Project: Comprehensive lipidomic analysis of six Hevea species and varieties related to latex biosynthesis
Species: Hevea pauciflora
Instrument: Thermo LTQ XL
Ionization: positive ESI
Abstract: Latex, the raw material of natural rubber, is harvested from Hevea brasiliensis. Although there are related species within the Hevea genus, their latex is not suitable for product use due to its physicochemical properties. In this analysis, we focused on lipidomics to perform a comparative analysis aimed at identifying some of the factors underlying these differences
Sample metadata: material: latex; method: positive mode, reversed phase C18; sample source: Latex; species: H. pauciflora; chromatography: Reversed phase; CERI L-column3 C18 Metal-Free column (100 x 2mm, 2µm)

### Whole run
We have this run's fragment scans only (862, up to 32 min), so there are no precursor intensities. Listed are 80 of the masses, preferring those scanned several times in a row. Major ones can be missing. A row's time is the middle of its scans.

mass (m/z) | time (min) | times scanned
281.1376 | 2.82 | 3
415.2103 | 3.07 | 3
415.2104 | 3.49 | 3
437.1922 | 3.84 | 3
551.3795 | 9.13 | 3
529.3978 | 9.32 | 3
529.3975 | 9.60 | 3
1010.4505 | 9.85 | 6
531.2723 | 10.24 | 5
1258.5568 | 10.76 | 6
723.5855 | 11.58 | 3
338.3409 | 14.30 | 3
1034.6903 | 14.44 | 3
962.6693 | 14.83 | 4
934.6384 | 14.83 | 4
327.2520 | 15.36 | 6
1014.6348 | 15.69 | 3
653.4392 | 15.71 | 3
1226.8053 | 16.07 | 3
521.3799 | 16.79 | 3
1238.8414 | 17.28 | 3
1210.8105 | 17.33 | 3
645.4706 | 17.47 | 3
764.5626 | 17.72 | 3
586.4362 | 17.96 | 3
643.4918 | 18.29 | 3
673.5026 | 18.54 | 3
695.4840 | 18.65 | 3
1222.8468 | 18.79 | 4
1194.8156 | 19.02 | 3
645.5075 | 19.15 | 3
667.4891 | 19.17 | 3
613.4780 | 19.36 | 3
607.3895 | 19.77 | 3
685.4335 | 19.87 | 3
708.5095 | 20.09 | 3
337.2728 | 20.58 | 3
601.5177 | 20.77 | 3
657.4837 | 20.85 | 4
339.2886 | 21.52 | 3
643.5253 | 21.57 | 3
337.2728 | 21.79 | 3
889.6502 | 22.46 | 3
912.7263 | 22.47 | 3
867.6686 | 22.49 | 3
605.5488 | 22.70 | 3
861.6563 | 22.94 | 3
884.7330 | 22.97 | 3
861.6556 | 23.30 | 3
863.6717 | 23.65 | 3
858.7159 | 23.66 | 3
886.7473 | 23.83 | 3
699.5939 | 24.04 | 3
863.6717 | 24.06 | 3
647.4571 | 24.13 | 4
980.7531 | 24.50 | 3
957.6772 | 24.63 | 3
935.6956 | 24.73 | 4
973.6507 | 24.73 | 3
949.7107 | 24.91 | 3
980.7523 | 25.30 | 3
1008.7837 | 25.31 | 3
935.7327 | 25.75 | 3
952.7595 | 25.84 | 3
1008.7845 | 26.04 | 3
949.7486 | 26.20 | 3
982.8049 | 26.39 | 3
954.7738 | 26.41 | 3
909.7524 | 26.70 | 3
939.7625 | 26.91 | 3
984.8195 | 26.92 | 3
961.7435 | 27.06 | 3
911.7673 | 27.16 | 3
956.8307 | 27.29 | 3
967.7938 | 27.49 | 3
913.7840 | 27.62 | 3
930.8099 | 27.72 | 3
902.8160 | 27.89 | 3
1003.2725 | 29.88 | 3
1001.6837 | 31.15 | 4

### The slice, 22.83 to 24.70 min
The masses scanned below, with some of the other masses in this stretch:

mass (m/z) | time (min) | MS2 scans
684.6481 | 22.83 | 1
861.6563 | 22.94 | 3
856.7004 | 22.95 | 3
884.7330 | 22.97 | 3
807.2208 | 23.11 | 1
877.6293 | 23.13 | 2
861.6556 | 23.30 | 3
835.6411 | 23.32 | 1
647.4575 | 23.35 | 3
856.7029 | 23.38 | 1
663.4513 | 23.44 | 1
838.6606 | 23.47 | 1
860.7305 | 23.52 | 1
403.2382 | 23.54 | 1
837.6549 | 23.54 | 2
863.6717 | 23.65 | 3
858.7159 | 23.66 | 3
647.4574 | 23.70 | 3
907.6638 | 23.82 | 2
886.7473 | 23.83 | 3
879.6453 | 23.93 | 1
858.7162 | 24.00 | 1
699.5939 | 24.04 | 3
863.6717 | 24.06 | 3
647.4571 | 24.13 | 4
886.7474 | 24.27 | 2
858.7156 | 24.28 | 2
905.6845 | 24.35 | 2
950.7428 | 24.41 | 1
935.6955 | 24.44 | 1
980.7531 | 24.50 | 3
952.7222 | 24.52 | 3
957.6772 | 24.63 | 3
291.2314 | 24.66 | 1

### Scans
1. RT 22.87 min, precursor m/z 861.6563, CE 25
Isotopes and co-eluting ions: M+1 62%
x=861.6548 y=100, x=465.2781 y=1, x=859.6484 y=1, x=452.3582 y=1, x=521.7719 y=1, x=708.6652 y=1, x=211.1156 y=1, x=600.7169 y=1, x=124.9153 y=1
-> Best ion formula, uncertain: C53H90NaO7+. Another ion of the same compound would help confirm this.

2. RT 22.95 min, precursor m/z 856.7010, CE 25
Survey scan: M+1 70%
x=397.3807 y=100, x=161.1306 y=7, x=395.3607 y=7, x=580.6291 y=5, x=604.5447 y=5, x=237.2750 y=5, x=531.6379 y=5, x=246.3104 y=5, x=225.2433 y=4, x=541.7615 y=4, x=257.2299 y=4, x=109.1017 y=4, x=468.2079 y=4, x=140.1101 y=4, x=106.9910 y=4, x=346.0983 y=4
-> Tentatively CCCCCCC=CCC=CCCCCCCC(=O)OCC1OC(OC2CCC3(C)C(=CCC4C3CCC3(C)C(C(C)CCC(CC)C(C)C)CCC43)C2)C(O)C(O)C1O or a related isomer (C53H90O7, [M+NH4]+).
Fragment ions: 397.3807 C29H49+

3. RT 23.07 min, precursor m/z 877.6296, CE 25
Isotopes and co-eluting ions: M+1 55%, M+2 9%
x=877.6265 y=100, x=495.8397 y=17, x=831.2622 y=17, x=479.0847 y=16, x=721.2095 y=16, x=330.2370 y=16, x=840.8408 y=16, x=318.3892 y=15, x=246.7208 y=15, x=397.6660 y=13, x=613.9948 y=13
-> The ion is C53H90KO7+. Another ion of the same compound would help confirm this.

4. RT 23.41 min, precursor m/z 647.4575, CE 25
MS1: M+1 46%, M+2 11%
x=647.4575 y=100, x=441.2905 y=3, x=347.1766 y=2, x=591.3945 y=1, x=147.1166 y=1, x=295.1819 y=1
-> [M+H]+ of C42H63O3P; best candidate, uncertain: Irgafos 168, CC(C)(C)c1ccc(OP(Oc2ccc(C(C)(C)C)cc2C(C)(C)C)Oc2ccc(C(C)(C)C)cc2C(C)(C)C)c(C(C)(C)C)c1.
Fragment ions: 647.4575 precursor; 591.3945 C38H56O3P+ (C4H8 lost); 347.1766 C27H23+; 147.1166 C11H15+
Candidates for C42H63O3P [M+H]+, with the chance of each: 65% Irgafos 168, CC(C)(C)c1ccc(OP(Oc2ccc(C(C)(C)C)cc2C(C)(C)C)Oc2ccc(C(C)(C)C)cc2C(C)(C)C)c(C(C)(C)C)c1; 4% tris(2,6-ditert-butylphenyl) phosphite, CC(C)(C)c1cccc(C(C)(C)C)c1OP(Oc1c(C(C)(C)C)cccc1C(C)(C)C)Oc1c(C(C)(C)C)cccc1C(C)(C)C; 31% not listed

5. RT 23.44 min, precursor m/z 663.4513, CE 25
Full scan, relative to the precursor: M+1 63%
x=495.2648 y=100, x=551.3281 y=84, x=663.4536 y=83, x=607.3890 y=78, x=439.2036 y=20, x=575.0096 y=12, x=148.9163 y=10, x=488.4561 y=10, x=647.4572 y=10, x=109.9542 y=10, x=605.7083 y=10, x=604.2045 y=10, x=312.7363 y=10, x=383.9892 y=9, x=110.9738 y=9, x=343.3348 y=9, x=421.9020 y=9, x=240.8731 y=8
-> Tris(2,4-di-tert-butylphenyl)phosphate, CC(C)(C)c1ccc(OP(=O)(Oc2ccc(C(C)(C)C)cc2C(C)(C)C)Oc2ccc(C(C)(C)C)cc2C(C)(C)C)c(C(C)(C)C)c1 or a close isomer (C42H63O4P, [M+H]+).
Fragment ions: 663.4536 precursor; 607.3890 C38H56O4P+ (C4H8 lost); 495.2648 C30H40O4P+ (C12H24 lost); 343.3348 C25H43+
Candidates for C42H63O4P [M+H]+, with the chance of each: 45% Tris(2,4-di-tert-butylphenyl)phosphate, CC(C)(C)c1ccc(OP(=O)(Oc2ccc(C(C)(C)C)cc2C(C)(C)C)Oc2ccc(C(C)(C)C)cc2C(C)(C)C)c(C(C)(C)C)c1; 55% not listed

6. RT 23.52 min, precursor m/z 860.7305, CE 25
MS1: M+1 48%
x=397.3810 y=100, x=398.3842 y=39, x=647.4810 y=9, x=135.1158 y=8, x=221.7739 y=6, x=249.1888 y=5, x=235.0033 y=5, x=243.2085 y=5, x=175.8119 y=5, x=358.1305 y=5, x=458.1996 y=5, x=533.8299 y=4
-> Tentatively CCCCCCCCCCCCCCCCCC(=O)OCC1OC(OC2CCC3(C)C(=CCC4C3CCC3(C)C(C(C)CCC(CC)C(C)C)CCC43)C2)C(O)C(O)C1O or a related isomer (C53H94O7, [M+NH4]+).
Fragment ions: 397.3810 C29H49+; 243.2085 C18H27+; 135.1158 C10H15+

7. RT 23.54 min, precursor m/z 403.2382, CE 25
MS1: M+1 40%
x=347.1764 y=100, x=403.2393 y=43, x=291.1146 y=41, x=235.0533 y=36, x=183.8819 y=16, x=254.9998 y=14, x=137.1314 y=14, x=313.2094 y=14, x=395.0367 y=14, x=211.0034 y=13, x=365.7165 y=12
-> The ion is C24H36O3P+. A better scan would help confirm this.

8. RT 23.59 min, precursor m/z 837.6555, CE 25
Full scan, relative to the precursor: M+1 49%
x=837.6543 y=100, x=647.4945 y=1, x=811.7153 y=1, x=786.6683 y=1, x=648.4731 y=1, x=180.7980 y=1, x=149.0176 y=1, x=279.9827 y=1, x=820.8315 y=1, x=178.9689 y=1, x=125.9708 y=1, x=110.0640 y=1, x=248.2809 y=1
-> Best ion formula, uncertain: C51H90NaO7+. Another ion of the same compound would help confirm this.

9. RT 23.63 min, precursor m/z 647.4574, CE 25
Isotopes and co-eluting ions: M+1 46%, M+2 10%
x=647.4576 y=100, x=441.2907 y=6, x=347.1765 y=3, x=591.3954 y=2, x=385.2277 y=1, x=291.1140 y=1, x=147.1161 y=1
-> Ion C42H64O3P+, likely [M+H]+ of C42H63O3P; structure open.
Fragment ions: 647.4576 precursor; 291.1140 C16H20O3P+; 147.1161 C11H15+
Candidates for C42H63O3P [M+H]+, with the chance of each: 41% Irgafos 168, CC(C)(C)c1ccc(OP(Oc2ccc(C(C)(C)C)cc2C(C)(C)C)Oc2ccc(C(C)(C)C)cc2C(C)(C)C)c(C(C)(C)C)c1; 3% tris(3,5-ditert-butylphenyl) phosphite, CC(C)(C)c1cc(OP(Oc2cc(C(C)(C)C)cc(C(C)(C)C)c2)Oc2cc(C(C)(C)C)cc(C(C)(C)C)c2)cc(C(C)(C)C)c1; 56% not listed

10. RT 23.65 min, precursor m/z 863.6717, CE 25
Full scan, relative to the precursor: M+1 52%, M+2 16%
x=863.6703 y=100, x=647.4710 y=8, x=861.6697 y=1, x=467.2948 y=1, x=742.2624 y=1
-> The ion is C53H92NaO7+. Another ion of the same compound would help confirm this.

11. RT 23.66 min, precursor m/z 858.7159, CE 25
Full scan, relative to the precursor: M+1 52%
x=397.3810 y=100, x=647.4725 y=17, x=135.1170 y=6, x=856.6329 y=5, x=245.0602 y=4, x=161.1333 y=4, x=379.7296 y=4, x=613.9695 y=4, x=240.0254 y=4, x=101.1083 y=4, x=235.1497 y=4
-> Tentatively Sitoindoside II, CCCCCCCCC=CCCCCCCCC(=O)OCC1OC(OC2CCC3(C)C(=CCC4C3CCC3(C)C(C(C)CCC(CC)C(C)C)CCC43)C2)C(O)C(O)C1O or a related isomer (C53H92O7, [M+NH4]+). Likely class: Steroids and steroid derivatives. A better scan would help confirm this.
Fragment ions: 647.4725 C38H65NO7+•; 397.3810 C29H49+; 135.1170 C10H15+

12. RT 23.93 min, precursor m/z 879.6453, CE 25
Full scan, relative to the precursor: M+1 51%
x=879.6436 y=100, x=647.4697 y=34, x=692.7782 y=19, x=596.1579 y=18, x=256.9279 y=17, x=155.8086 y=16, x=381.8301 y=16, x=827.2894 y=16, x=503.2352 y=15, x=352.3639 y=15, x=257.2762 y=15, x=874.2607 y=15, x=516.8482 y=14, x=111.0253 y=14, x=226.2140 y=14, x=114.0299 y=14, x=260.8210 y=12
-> Best ion formula, uncertain: C53H92KO7+. Another ion of the same compound would help confirm this. Much of the strong signal is not assigned to this ion.

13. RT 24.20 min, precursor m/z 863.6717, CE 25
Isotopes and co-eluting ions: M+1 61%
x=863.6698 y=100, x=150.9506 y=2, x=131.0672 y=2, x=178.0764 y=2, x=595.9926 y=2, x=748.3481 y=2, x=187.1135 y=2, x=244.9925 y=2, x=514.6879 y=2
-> Best ion formula, uncertain: C53H92NaO7+. Another ion of the same compound would help confirm this.

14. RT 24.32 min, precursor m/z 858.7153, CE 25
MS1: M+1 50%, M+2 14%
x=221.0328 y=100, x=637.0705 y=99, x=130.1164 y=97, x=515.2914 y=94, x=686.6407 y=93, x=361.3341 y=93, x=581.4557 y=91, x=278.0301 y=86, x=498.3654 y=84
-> Best ion formula, uncertain: C53H96NO7+. A better scan would help confirm this. Much of the strong signal is not assigned to this ion.

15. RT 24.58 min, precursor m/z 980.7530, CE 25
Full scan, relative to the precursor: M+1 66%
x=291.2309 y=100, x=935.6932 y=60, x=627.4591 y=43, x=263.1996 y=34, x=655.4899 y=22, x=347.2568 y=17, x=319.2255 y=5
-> Best ion formula, uncertain: C60H102NO9+.
Fragment ions: 935.6932 C58H95O9+ (C2H7N lost); 655.4899 C41H67O6+; 627.4591 C39H63O6+; 347.2568 C22H35O3+; 319.2255 C20H31O3+; 291.2309 C19H31O2+; 263.1996 C17H27O2+
Candidates for C60H98O9 [M+NH4]+, with the chance of each: 16% CCCCCc1cc(C)c(CCCCCCCCC(=O)OCC(COC(=O)CCCCCCCCc2oc(CCCCC)cc2C)OC(=O)CCCCCCCCc2oc(CCCCC)cc2C)o1 (in silico); 84% not listed

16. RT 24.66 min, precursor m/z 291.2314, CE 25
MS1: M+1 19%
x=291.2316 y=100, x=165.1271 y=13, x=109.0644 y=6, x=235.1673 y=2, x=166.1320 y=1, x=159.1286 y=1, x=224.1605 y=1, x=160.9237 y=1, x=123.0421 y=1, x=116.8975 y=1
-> Ion C19H31O2+, likely [M+H]+ of C19H30O2; structure open.
Fragment ions: 291.2316 precursor; 235.1673 C15H23O2+ (C4H8 lost); 165.1271 C11H17O+ (C8H14O lost); 109.0644 C7H9O+ (C12H22O lost)

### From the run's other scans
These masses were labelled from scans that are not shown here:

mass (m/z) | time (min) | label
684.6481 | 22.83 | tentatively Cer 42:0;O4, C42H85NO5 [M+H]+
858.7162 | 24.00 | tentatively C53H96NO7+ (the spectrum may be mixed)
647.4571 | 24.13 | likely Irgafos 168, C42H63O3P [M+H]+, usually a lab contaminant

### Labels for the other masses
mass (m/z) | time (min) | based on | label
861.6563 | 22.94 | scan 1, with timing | probably [M+Na]+ of the molecule that gives 856.7004 (C53H90O7)
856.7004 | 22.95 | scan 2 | tentatively CCCCCCC=CCC=CCCCCCCC(=O)OCC1OC(OC2CCC3(C)C(=CCC4C3CCC3(C)C(C(C)CCC(CC)C(C)C)CCC43)C2)C(O)C(O)C1O or an isomer, C53H90O7 [M+NH4]+
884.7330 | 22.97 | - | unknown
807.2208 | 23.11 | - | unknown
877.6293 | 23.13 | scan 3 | probably C53H90KO7+
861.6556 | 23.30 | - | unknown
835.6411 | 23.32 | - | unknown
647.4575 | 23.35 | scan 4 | tentatively Irgafos 168, C42H63O3P [M+H]+, usually a lab contaminant
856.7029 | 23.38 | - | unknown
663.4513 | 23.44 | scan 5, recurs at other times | Tris(2,4-di-tert-butylphenyl)phosphate or an isomer, C42H63O4P [M+H]+, usually a lab contaminant (perhaps background, or a peak's tail)
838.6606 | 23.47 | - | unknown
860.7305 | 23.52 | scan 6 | tentatively CCCCCCCCCCCCCCCCCC(=O)OCC1OC(OC2CCC3(C)C(=CCC4C3CCC3(C)C(C(C)CCC(CC)C(C)C)CCC43)C2)C(O)C(O)C1O or an isomer, C53H94O7 [M+NH4]+
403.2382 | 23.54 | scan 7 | probably C24H36O3P+
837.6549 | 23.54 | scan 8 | tentatively C51H90NaO7+
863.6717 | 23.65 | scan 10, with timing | probably [M+Na]+ of the molecule that gives 858.7159 (tentatively Sitoindoside II or an isomer)
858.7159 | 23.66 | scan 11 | tentatively Sitoindoside II or an isomer, C53H92O7 [M+NH4]+
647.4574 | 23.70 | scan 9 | probably C42H63O3P [M+H]+
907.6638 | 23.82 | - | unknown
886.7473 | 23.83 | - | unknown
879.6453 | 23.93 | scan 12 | tentatively C53H92KO7+ (the spectrum may be mixed)
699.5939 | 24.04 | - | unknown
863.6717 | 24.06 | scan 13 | tentatively C53H92NaO7+
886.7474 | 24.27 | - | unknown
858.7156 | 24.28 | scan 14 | tentatively C53H96NO7+ (the spectrum may be mixed)
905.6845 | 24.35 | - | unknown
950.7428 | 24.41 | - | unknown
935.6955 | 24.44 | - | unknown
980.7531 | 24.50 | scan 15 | tentatively C60H102NO9+
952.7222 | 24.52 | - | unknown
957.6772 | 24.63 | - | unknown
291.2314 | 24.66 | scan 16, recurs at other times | probably C19H30O2 [M+H]+ (perhaps background, or a peak's tail)

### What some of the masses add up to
- At 22.95 min, 2 masses probably come from one molecule, tentatively CCCCCCC=CCC=CCCCCCCC(=O)OCC1OC(OC2CCC3(C)C(=CCC4C3CCC3(C)C(C(C)CCC(CC)C(C)C)CCC43)C2)C(O)C(O)C1O or an isomer (C53H90O7): 856.7004 [M+NH4]+ and 861.6563 [M+Na]+.
- At 23.66 min, 2 masses probably come from one molecule, tentatively Sitoindoside II or an isomer (C53H92O7): 858.7159 [M+NH4]+ and 863.6717 [M+Na]+.